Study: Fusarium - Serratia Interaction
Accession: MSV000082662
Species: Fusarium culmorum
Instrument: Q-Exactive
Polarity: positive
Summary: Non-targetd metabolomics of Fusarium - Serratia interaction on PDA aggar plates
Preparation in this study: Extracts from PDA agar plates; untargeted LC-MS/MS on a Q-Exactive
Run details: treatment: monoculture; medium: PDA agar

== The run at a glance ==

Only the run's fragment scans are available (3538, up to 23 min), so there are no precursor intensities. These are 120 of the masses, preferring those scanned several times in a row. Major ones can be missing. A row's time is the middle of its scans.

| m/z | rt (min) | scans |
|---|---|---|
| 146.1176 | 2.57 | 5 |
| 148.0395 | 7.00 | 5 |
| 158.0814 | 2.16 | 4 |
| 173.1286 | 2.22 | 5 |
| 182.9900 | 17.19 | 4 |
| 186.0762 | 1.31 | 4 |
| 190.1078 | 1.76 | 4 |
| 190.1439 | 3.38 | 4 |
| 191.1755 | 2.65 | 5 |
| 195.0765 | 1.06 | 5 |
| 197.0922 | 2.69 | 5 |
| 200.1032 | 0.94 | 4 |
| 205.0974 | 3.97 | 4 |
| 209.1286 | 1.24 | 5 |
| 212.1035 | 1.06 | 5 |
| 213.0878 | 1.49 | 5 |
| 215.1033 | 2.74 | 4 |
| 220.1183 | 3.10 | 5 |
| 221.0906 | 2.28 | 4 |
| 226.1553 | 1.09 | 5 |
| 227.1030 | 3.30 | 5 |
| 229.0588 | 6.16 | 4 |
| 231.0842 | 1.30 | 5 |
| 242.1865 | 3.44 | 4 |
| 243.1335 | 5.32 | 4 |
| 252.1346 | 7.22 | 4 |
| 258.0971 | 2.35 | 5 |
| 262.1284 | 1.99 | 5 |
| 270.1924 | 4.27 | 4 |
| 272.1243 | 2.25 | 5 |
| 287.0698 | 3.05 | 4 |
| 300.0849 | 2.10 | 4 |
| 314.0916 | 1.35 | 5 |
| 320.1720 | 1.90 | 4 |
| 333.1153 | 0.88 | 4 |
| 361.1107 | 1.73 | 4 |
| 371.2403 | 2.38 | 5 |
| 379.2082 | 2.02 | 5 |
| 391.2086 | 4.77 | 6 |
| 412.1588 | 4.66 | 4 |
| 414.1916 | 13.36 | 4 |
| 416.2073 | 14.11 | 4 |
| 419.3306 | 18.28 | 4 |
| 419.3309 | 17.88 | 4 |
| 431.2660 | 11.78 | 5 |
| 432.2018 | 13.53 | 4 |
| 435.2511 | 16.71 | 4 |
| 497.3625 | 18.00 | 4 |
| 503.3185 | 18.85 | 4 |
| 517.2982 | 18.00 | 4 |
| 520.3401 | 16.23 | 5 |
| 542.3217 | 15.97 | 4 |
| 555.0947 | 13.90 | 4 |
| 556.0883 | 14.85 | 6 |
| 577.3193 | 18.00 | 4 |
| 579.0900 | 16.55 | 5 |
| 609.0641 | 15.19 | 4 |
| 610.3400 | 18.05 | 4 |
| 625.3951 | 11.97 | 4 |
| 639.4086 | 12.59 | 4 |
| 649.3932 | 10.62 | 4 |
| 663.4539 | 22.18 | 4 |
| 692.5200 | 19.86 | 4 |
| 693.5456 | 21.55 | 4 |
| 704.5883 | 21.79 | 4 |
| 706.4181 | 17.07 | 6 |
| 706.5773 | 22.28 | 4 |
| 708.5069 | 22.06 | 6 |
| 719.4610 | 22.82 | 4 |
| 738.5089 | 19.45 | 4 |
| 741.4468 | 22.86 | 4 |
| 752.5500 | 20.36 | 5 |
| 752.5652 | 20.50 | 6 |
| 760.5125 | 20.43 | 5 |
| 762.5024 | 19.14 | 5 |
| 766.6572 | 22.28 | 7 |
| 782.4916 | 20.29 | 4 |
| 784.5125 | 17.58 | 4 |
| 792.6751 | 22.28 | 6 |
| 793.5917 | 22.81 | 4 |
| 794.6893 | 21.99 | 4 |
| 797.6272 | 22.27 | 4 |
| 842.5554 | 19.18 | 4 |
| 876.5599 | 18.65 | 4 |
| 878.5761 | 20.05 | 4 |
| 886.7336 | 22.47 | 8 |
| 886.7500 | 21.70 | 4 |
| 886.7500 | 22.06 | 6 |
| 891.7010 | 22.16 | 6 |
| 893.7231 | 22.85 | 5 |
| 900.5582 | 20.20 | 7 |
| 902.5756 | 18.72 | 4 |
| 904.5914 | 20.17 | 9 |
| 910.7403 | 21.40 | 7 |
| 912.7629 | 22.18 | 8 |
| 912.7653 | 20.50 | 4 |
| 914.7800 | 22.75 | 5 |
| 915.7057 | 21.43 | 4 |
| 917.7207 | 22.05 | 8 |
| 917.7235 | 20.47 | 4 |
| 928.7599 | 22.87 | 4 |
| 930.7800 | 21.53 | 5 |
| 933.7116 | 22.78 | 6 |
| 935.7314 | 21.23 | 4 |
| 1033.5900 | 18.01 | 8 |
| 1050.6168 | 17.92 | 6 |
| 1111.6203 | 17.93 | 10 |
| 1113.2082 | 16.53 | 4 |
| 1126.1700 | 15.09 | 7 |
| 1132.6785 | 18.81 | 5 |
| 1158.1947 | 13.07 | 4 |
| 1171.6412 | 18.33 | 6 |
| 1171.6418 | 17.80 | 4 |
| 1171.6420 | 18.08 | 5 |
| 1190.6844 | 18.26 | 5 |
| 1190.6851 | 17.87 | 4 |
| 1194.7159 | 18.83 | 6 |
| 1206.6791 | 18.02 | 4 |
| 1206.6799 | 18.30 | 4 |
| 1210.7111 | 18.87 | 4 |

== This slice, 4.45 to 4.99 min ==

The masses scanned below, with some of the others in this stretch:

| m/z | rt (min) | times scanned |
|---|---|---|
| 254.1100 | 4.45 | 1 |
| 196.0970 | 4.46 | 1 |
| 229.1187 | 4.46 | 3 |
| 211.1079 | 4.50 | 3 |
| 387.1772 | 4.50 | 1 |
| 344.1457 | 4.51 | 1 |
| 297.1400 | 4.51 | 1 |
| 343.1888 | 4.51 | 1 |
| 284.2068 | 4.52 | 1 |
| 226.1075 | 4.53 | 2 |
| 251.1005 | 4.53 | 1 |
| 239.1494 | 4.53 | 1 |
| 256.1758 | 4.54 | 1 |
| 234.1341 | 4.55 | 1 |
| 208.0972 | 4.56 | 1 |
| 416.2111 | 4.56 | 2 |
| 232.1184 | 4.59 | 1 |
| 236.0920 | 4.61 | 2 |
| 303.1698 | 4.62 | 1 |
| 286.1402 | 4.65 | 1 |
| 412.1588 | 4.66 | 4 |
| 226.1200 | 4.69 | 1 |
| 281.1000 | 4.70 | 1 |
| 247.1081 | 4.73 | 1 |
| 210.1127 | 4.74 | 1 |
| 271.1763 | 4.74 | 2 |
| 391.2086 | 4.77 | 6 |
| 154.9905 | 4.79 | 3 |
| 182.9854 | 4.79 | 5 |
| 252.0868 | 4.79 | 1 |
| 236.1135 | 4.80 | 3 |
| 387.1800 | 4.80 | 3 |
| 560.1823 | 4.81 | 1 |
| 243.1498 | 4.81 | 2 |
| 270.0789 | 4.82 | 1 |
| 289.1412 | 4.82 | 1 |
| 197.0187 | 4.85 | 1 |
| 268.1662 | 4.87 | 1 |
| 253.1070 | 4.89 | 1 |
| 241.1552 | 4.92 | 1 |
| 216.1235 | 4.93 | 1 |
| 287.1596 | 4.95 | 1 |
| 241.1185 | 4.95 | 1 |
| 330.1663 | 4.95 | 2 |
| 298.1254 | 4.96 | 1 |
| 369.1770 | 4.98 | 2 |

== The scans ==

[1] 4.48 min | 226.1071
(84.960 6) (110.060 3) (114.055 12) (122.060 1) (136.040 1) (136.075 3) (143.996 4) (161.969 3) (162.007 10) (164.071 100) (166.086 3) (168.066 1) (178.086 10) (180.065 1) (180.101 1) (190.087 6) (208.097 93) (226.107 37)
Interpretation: Ion formula C11H16NO4+; adduct and structure open. Confidence 1.00.
Peaks: m/z 114.055 C5H8NO2+ | m/z 164.071 C9H10NO2+ loss of C2H6O2 | m/z 178.086 C10H12NO2+ loss of CH4O2 | m/z 190.087 C11H12NO2+ loss of 2 H2O | m/z 208.097 C11H14NO3+ loss of H2O | m/z 226.107 C11H16NO4+ precursor

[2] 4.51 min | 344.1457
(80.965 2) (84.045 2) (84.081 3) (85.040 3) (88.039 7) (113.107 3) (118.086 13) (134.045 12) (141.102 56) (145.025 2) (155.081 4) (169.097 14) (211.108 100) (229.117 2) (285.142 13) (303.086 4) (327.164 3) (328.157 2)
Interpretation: Likely formula C14H21N3O7 ([M+H]+, ion C14H22N3O7+). Confidence 0.80.
Peaks: m/z 88.039 C3H6NO2+ | m/z 118.086 C5H12NO2+ | m/z 134.045 C4H8NO4+ | m/z 141.102 C7H13N2O+ | m/z 169.097 C8H13N2O2+ | m/z 211.108 C10H15N2O3+

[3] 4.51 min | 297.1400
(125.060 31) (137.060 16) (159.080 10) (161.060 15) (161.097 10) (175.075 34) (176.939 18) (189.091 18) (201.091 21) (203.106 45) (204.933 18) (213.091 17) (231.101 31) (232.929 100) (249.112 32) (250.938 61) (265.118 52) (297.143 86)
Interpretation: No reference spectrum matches. No confident formula.

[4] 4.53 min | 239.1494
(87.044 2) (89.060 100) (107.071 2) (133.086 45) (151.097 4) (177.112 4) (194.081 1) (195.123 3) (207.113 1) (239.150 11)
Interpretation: Ion formula C10H23O6+; adduct and structure open. Confidence 1.00. Class: Organooxygen compounds. May be an in-source fragment.
Peaks: m/z 89.060 C4H9O2+ | m/z 133.086 C6H13O3+ | m/z 239.150 C10H23O6+ precursor

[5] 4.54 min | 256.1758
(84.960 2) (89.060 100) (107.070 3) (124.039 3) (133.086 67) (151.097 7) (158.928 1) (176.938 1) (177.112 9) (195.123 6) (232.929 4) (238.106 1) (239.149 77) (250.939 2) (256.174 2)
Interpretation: C10H22O6, seen as [M+NH4]+; assigned to pentaethylene glycol, OCCOCCOCCOCCOCCO. Confidence 0.91.
Ranked candidates for C10H22O6 [M+NH4]+: pentaethylene glycol, OCCOCCOCCOCCOCCO: 0.91 | other: 0.09
Peaks: m/z 89.060 C4H9O2+ | m/z 133.086 C6H13O3+ | m/z 151.097 C6H15O4+ | m/z 177.112 C8H17O4+ | m/z 195.123 C8H19O5+ loss of C2H7NO | m/z 239.149 C10H23O6+ loss of NH3 | m/z 256.174 C10H26NO6+ precursor

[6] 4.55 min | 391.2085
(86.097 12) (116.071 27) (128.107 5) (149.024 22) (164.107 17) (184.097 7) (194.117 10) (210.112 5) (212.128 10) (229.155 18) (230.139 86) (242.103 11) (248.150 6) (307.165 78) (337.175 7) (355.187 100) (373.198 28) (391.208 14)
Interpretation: Likely formula C17H30N2O8 ([M+H]+, ion C17H31N2O8+). Confidence 0.91. Class: Carboxylic acids and derivatives.
Ranked candidates for C17H30N2O8 [M+H]+: CC(C)CC(NCC(=O)C(O)C(O)C(O)CO)C(=O)N1CCCC1C(=O)O (in silico): 0.17 | CCC(C)C(NCC(=O)C(O)C(O)C(O)CO)C(=O)N1CCCC1C(=O)O (in silico): 0.03 | other: 0.80
Peaks: m/z 86.097 C5H12N+ | m/z 116.071 C5H10NO2+ | m/z 128.107 C7H14NO+ | m/z 149.024 C8H5O3+ | m/z 164.107 C10H14NO+ | m/z 184.097 C9H14NO3+ | m/z 194.117 C11H16NO2+ | m/z 210.112 C11H16NO3+ | m/z 212.128 C11H18NO3+ | m/z 229.155 C11H21N2O3+ | m/z 230.139 C11H20NO4+ | m/z 242.103 C11H16NO5+ | m/z 248.150 C11H22NO5+ | m/z 307.165 C16H23N2O4+ | m/z 337.175 C17H25N2O5+ loss of 3 H2O | m/z 355.187 C17H27N2O6+ loss of 2 H2O | m/z 373.198 C17H29N2O7+ loss of H2O | m/z 391.208 C17H31N2O8+ precursor

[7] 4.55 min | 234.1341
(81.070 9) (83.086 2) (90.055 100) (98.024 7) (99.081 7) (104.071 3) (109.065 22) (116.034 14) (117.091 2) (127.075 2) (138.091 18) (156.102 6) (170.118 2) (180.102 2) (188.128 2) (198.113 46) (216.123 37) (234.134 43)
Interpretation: Likely formula C10H19NO5 ([M+H]+, ion C10H20NO5+). Confidence 1.00.
Ranked candidates for C10H19NO5 [M+H]+: CC(O)C(C)(C)C(O)C(=O)NCCC(=O)O: 0.20 | CCC(C)(CO)C(O)C(=O)NCCC(=O)O (in silico): 0.10 | CC(C)(CCO)C(O)C(=O)NCCC(=O)O: 0.03 | other: 0.67
Peaks: m/z 81.070 C6H9+ | m/z 90.055 C3H8NO2+ | m/z 98.024 C4H4NO2+ | m/z 99.081 C6H11O+ | m/z 109.065 C7H9O+ | m/z 116.034 C4H6NO3+ | m/z 138.091 C8H12NO+ | m/z 156.102 C8H14NO2+ loss of C2H6O3 | m/z 198.113 C10H16NO3+ loss of 2 H2O | m/z 216.123 C10H18NO4+ loss of H2O | m/z 234.134 C10H20NO5+ precursor

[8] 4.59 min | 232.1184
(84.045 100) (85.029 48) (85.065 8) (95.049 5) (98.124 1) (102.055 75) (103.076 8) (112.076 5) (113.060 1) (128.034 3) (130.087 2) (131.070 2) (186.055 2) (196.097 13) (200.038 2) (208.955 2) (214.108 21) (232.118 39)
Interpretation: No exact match. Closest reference: Hopantenic acid, CC(C)(CO)C(O)C(=O)NCCCC(=O)O ([M+H]+ 234.1336), shifted by -2.0157 (-H2). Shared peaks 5, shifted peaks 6. So [M+H]+ of C10H17NO5. Suggests two fewer hydrogens (one more ring or double bond). The scaffold is a hypothesis.
Peaks: m/z 84.045 C4H6NO+ | m/z 85.029 C4H5O2+ | m/z 85.065 C5H9O+ | m/z 95.049 C6H7O+ | m/z 102.055 C4H8NO2+ | m/z 103.076 C5H11O2+ | m/z 112.076 C6H10NO+ | m/z 113.060 C6H9O2+ | m/z 128.034 C5H6NO3+ | m/z 130.087 C6H12NO2+ | m/z 131.070 C6H11O3+ | m/z 196.097 C10H14NO3+ loss of 2 H2O | m/z 214.108 C10H16NO4+ loss of H2O | m/z 232.118 C10H18NO5+ precursor

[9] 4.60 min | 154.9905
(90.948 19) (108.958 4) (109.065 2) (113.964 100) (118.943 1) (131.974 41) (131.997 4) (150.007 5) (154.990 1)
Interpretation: Reads as inorganic or metal-containing ion. Confidence 0.80.

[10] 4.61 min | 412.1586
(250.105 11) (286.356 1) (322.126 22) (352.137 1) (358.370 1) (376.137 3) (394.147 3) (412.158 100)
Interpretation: Best formula C17H27NO9 as [M+Na]+; not identified further.
Peaks: m/z 250.105 C11H17NNaO4+ | m/z 322.126 C14H21NNaO6+ loss of C3H6O3 | m/z 394.147 C17H25NNaO8+ loss of H2O | m/z 412.158 C17H27NNaO9+ precursor

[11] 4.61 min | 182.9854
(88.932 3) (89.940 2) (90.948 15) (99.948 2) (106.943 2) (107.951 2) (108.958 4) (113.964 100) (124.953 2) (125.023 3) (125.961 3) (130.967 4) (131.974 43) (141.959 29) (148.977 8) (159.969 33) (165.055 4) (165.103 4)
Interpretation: Reads as iron adduct ion (FeC5H7N2O2+). Confidence 0.91.

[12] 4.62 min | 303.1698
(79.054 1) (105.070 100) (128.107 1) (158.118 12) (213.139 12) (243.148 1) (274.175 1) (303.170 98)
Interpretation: Tentative composition C17H23N2O3+. Confidence 0.64.
Peaks: m/z 105.070 C8H9+ | m/z 158.118 C8H16NO2+ | m/z 213.139 C14H17N2+ loss of C3H6O3 | m/z 303.170 C17H23N2O3+ precursor

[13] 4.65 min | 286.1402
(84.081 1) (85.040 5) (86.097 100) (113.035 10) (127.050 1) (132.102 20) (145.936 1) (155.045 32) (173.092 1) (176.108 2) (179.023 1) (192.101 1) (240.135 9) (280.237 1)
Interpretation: Likely formula C12H19N3O5 ([M+H]+, ion C12H20N3O5+). Confidence 0.93.
Ranked candidates for C12H19N3O5 [M+H]+: CC(C)CC(NC(=O)CCC1NC(=O)NC1=O)C(=O)O: 0.26 | other: 0.74
Peaks: m/z 85.040 C3H5N2O+ | m/z 86.097 C5H12N+ | m/z 113.035 C4H5N2O2+ | m/z 132.102 C6H14NO2+ | m/z 155.045 C6H7N2O3+ | m/z 240.135 C11H18N3O3+ loss of CH2O2

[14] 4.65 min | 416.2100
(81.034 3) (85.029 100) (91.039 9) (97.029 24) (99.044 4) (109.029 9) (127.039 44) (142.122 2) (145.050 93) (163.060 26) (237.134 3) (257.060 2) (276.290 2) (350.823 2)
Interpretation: [M+NH4]+ of C16H30O11; a weak lead is CCCCOC1OC(CO)C(OC2OC(CO)C(O)C(O)C2O)C(O)C1O or something close to it. Confidence 0.52.
Ranked candidates for C16H30O11 [M+NH4]+: CCCCOC1OC(CO)C(OC2OC(CO)C(O)C(O)C2O)C(O)C1O: 0.34 | other: 0.66
Peaks: m/z 85.029 C4H5O2+ | m/z 91.039 C3H7O3+ | m/z 97.029 C5H5O2+ | m/z 99.044 C5H7O2+ | m/z 109.029 C6H5O2+ | m/z 127.039 C6H7O3+ | m/z 145.050 C6H9O4+ | m/z 163.060 C6H11O5+

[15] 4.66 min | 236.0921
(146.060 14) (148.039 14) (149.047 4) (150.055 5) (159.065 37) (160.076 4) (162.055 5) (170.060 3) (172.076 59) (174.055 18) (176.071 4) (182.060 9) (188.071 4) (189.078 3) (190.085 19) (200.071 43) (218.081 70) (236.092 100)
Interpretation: Likely formula C12H13NO4 ([M+H]+, ion C12H14NO4+). Confidence 0.75.
Peaks: m/z 146.060 C9H8NO+ loss of C3H6O3 | m/z 148.039 C8H6NO2+ loss of C4H8O2 | m/z 150.055 C8H8NO2+ loss of C4H6O2 | m/z 159.065 C7H11O4+ loss of C5H3N | m/z 160.076 C10H10NO+ loss of C2H4O3 | m/z 162.055 C9H8NO2+ loss of C3H6O2 | m/z 170.060 C11H8NO+ | m/z 172.076 C11H10NO+ loss of CH2O2 + H2O | m/z 174.055 C10H8NO2+ loss of C2H6O2 | m/z 176.071 C10H10NO2+ loss of C2H4O2 | m/z 182.060 C12H8NO+ loss of 3 H2O | m/z 188.071 C11H10NO2+ loss of CH4O2 | m/z 200.071 C12H10NO2+ loss of 2 H2O | m/z 218.081 C12H12NO3+ loss of H2O | m/z 236.092 C12H14NO4+ precursor

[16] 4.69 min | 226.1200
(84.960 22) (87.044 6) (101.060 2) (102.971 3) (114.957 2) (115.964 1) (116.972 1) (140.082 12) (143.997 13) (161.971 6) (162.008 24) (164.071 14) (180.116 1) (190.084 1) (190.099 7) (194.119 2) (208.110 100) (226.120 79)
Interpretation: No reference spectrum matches. Tentative formulas, best first: C8H21NO4P+, score 0.41. Neutral losses: H2O to 208.110. Small ions: 140.082 C6H10N3O+, 87.044 C4H7O2+.

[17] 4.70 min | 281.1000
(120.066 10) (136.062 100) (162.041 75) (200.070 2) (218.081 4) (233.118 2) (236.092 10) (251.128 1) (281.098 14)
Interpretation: Tentatively 3-hydroxy-2-(7H-purin-6-ylcarbamoylamino)butanoic acid, CC(O)C(NC(=O)Nc1ncnc2nc[nH]c12)C(=O)O (C10H12N6O4, [M+H]+). Confidence 0.66.
Ranked candidates for C10H12N6O4 [M+H]+: 3-hydroxy-2-(7H-purin-6-ylcarbamoylamino)butanoic acid, CC(O)C(NC(=O)Nc1ncnc2nc[nH]c12)C(=O)O: 0.66 | other: 0.34
Peaks: m/z 120.066 C4H10NO3+ | m/z 136.062 C5H6N5+ | m/z 162.041 C6H4N5O+ | m/z 281.098 C10H13N6O4+ precursor

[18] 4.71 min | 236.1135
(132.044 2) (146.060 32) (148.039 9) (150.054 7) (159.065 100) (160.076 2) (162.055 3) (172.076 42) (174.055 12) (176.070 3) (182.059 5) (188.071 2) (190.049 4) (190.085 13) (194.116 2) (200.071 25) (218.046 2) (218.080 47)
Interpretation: Ion formula C9H18NO6+; adduct and structure open.

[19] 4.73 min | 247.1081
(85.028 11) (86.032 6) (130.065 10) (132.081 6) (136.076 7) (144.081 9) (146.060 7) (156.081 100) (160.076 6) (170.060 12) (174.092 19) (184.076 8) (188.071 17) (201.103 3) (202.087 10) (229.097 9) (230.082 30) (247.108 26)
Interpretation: Ion formula C13H15N2O3+; adduct and structure open. Confidence 1.00.
Peaks: m/z 85.028 C4H5O2+ | m/z 130.065 C9H8N+ | m/z 132.081 C9H10N+ | m/z 136.076 C8H10NO+ | m/z 144.081 C10H10N+ | m/z 146.060 C9H8NO+ | m/z 156.081 C11H10N+ loss of C2H5NO3 | m/z 160.076 C10H10NO+ loss of C3H5NO2 | m/z 170.060 C11H8NO+ loss of C2H7NO2 | m/z 174.092 C11H12NO+ loss of C2H3NO2 | m/z 184.076 C12H10NO+ loss of CH5NO2 | m/z 188.071 C11H10NO2+ loss of C2H5NO | m/z 202.087 C12H12NO2+ loss of CH3NO | m/z 229.097 C13H13N2O2+ loss of H2O | m/z 230.082 C13H12NO3+ loss of NH3 | m/z 247.108 C13H15N2O3+ precursor

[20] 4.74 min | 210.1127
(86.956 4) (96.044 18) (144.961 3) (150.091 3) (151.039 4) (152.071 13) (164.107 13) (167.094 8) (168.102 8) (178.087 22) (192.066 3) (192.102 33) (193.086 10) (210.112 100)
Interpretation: Ion formula C11H16NO3+; adduct and structure open. Confidence 1.00.
Ranked candidates for C11H15NO3 [M+H]+: CCC(C)C(C(=O)O)n1ccccc1=O (in silico): 0.05 | 4-methyl-2-(2-oxo-1-pyridinyl)pentanoic acid, CC(C)CC(C(=O)O)n1ccccc1=O: 0.05 | other: 0.90
Peaks: m/z 96.044 C5H6NO+ | m/z 150.091 C9H12NO+ loss of C2H4O2 | m/z 151.039 C8H7O3+ loss of C3H9N | m/z 152.071 C8H10NO2+ loss of C3H6O | m/z 164.107 C10H14NO+ loss of CH2O2 | m/z 167.094 C9H13NO2+• | m/z 168.102 C9H14NO2+ loss of C2H2O | m/z 178.087 C10H12NO2+ loss of CH4O | m/z 192.102 C11H14NO2+ loss of H2O | m/z 193.086 C11H13O3+ loss of NH3 | m/z 210.112 C11H16NO3+ precursor

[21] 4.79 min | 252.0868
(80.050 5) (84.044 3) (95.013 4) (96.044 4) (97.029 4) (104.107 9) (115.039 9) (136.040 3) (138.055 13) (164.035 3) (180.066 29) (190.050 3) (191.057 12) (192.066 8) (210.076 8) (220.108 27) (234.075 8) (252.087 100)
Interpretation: Tentative composition C12H14NO5+. This ion alone may not settle the call. Confidence 0.73.
Peaks: m/z 80.050 C5H6N+ | m/z 84.044 C4H6NO+ | m/z 95.013 C5H3O2+ | m/z 96.044 C5H6NO+ | m/z 97.029 C5H5O2+ | m/z 115.039 C5H7O3+ | m/z 136.040 C7H6NO2+ | m/z 138.055 C7H8NO2+ | m/z 164.035 C8H6NO3+ loss of C4H8O2 | m/z 180.066 C9H10NO3+ loss of C3H4O2 | m/z 190.050 C10H8NO3+ loss of C2H6O2 | m/z 191.057 C10H9NO3+• | m/z 192.066 C10H10NO3+ loss of C2H4O2 | m/z 210.076 C10H12NO4+ loss of C2H2O | m/z 234.075 C12H12NO4+ loss of H2O | m/z 252.087 C12H14NO5+ precursor

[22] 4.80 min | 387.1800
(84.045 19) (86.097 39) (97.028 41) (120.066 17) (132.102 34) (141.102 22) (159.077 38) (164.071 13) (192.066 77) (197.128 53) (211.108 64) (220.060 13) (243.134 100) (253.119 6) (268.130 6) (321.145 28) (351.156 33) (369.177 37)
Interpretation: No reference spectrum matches. No confident formula. Small ions: 159.077 C6H11N2O3+, 120.066 C4H10NO3+, 97.028 C5H5O2+, 86.097 C5H12N+, 84.045 C4H6NO+. Commonly read as 86.097 (leucine or isoleucine immonium), 84.045 (glutamate or glutamine fragment), though other structures fit.

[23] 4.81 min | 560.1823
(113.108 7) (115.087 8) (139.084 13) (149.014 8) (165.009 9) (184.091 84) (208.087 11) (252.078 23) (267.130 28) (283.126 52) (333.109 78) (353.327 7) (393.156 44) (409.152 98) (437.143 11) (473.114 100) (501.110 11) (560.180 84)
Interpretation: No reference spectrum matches. No confident formula. Neutral losses: C3H9N to 501.110. Small ions: 115.087 C5H11N2O+, 113.108 C6H13N2+.

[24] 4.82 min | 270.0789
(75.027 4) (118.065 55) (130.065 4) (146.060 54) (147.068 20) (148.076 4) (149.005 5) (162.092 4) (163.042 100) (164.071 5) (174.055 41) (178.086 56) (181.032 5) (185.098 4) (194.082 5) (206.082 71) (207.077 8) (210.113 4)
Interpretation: Tentative composition C12H16NO4S+. Confidence 0.50.
Peaks: m/z 118.065 C8H8N+ | m/z 146.060 C9H8NO+ | m/z 147.068 C9H9NO+• | m/z 148.076 C9H10NO+ | m/z 149.005 C8H5OS+ | m/z 163.042 C6H11O3S+ | m/z 164.071 C9H10NO2+ | m/z 174.055 C10H8NO2+ | m/z 178.086 C10H12NO2+ loss of C2H4O2S | m/z 181.032 C9H9O2S+ loss of C3H7NO2 | m/z 194.082 C10H12NO3+ loss of C2H4OS | m/z 206.082 C11H12NO3+ loss of CH4OS | m/z 210.113 C11H16NO3+ loss of COS

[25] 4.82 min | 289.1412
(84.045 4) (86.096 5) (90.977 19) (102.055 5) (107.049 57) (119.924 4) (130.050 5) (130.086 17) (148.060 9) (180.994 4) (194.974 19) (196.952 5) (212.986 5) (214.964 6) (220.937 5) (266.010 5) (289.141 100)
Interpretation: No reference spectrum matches. No confident formula. Small ions: 130.050 C5H8NO3+, 102.055 C4H8NO2+, 86.096 C5H12N+, 84.045 C4H6NO+.

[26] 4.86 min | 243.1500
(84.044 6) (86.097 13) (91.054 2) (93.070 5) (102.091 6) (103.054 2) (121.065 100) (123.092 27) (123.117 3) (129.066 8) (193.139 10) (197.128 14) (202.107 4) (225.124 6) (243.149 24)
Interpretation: Likely formula C15H18N2O ([M+H]+, ion C15H19N2O+). Confidence 0.71.
Peaks: m/z 84.044 C4H6NO+ | m/z 86.097 C5H12N+ | m/z 93.070 C7H9+ | m/z 102.091 C5H12NO+ | m/z 121.065 C8H9O+ | m/z 123.092 C7H11N2+ | m/z 243.149 C15H19N2O+ precursor

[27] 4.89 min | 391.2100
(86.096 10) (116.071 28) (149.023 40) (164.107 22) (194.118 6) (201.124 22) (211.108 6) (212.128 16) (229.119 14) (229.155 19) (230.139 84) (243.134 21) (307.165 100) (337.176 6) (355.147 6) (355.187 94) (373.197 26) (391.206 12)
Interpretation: Likely formula C17H30N2O8 ([M+H]+, ion C17H31N2O8+). Confidence 0.96. Class: Carboxylic acids and derivatives.
Ranked candidates for C17H30N2O8 [M+H]+: CC(C)CC(NCC(=O)C(O)C(O)C(O)CO)C(=O)N1CCCC1C(=O)O (in silico): 0.15 | other: 0.85
Peaks: m/z 86.096 C5H12N+ | m/z 116.071 C5H10NO2+ | m/z 149.023 C8H5O3+ | m/z 164.107 C10H14NO+ | m/z 194.118 C11H16NO2+ | m/z 201.124 C9H17N2O3+ | m/z 211.108 C10H15N2O3+ | m/z 212.128 C11H18NO3+ | m/z 229.119 C10H17N2O4+ | m/z 229.155 C11H21N2O3+ | m/z 230.139 C11H20NO4+ | m/z 243.134 C11H19N2O4+ | m/z 307.165 C16H23N2O4+ | m/z 337.176 C17H25N2O5+ loss of 3 H2O | m/z 355.187 C17H27N2O6+ loss of 2 H2O | m/z 373.197 C17H29N2O7+ loss of H2O | m/z 391.206 C17H31N2O8+ precursor

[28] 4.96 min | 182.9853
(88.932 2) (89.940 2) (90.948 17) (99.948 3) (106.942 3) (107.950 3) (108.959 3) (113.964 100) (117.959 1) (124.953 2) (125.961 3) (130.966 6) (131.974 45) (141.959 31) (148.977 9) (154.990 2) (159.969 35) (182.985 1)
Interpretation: Reads as inorganic or metal-containing ion. Confidence 0.80.

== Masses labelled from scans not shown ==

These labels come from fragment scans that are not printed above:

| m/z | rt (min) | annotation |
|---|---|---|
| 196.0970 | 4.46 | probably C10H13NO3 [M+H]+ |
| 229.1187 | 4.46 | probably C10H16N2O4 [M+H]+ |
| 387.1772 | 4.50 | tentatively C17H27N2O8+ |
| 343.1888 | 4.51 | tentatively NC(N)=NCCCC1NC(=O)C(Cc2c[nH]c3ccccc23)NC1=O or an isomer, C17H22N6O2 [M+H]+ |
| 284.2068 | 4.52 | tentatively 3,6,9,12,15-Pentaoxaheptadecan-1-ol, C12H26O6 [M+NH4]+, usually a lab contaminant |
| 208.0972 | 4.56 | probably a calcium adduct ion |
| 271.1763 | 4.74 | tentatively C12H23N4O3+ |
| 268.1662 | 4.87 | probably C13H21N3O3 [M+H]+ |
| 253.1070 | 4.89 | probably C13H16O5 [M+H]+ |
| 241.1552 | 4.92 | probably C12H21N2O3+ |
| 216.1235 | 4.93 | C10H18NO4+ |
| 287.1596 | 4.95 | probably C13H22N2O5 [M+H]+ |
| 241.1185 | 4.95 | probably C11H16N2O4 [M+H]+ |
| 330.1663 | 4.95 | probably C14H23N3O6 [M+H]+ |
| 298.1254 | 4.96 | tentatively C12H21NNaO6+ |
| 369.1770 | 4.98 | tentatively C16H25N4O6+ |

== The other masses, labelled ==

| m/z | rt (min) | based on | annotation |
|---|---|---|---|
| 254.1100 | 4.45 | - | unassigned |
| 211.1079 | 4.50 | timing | probably [M+H-H2O]+ of the molecule that gives 229.1187 (C10H16N2O4) |
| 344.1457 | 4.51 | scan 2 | probably C14H21N3O7 [M+H]+ |
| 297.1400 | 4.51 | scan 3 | unassigned |
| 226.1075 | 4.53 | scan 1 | C11H16NO4+ |
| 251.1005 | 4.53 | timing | probably [M+Na]+ of the molecule that gives 229.1187 (C10H16N2O4) |
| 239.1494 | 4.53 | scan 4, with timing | probably [M+H]+ of the molecule that gives 256.1758 (pentaethylene glycol), usually a lab contaminant |
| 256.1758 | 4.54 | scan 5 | pentaethylene glycol, C10H22O6 [M+NH4]+, usually a lab contaminant |
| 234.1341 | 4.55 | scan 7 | probably C10H19NO5 [M+H]+ |
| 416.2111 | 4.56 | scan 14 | tentatively CCCCOC1OC(CO)C(OC2OC(CO)C(O)C(O)C2O)C(O)C1O or an isomer, C16H30O11 [M+NH4]+ |
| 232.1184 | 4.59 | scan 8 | probably C10H17NO5 [M+H]+ |
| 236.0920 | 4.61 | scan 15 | probably C12H13NO4 [M+H]+ |
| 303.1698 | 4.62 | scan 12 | tentatively C17H23N2O3+ |
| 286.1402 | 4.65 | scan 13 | probably C12H19N3O5 [M+H]+ |
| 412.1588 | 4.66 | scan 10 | probably C17H27NO9 [M+Na]+ |
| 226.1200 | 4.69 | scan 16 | unassigned |
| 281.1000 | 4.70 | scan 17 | tentatively 3-hydroxy-2-(7H-purin-6-ylcarbamoylamino)butanoic acid, C10H12N6O4 [M+H]+ |
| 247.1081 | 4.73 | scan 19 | C13H15N2O3+ |
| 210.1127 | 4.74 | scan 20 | C11H16NO3+ |
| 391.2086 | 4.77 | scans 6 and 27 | probably C17H30N2O8 [M+H]+ |
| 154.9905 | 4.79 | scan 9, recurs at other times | probably an inorganic or metal-containing ion (perhaps background, or a peak's tail) |
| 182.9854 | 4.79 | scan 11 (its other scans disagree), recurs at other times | probably an iron adduct ion (perhaps background, or a peak's tail) |
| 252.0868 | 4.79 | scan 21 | tentatively C12H14NO5+ |
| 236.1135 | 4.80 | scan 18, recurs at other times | probably C9H18NO6+ (perhaps background, or a peak's tail) |
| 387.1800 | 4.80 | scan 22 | unassigned |
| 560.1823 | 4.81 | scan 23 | unassigned |
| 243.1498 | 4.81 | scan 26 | probably C15H18N2O [M+H]+ |
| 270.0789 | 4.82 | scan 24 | tentatively C12H16NO4S+ |
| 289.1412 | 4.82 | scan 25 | unassigned |
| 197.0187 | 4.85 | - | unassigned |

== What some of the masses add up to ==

- At 4.46 min, 3 masses probably come from one molecule, C10H16N2O4: 229.1187 [M+H]+, 251.1005 [M+Na]+ and 211.1079 [M+H-H2O]+.
- At 4.54 min, 2 masses probably come from one molecule, pentaethylene glycol (C10H22O6), usually a lab contaminant: 256.1758 [M+NH4]+ and 239.1494 [M+H]+.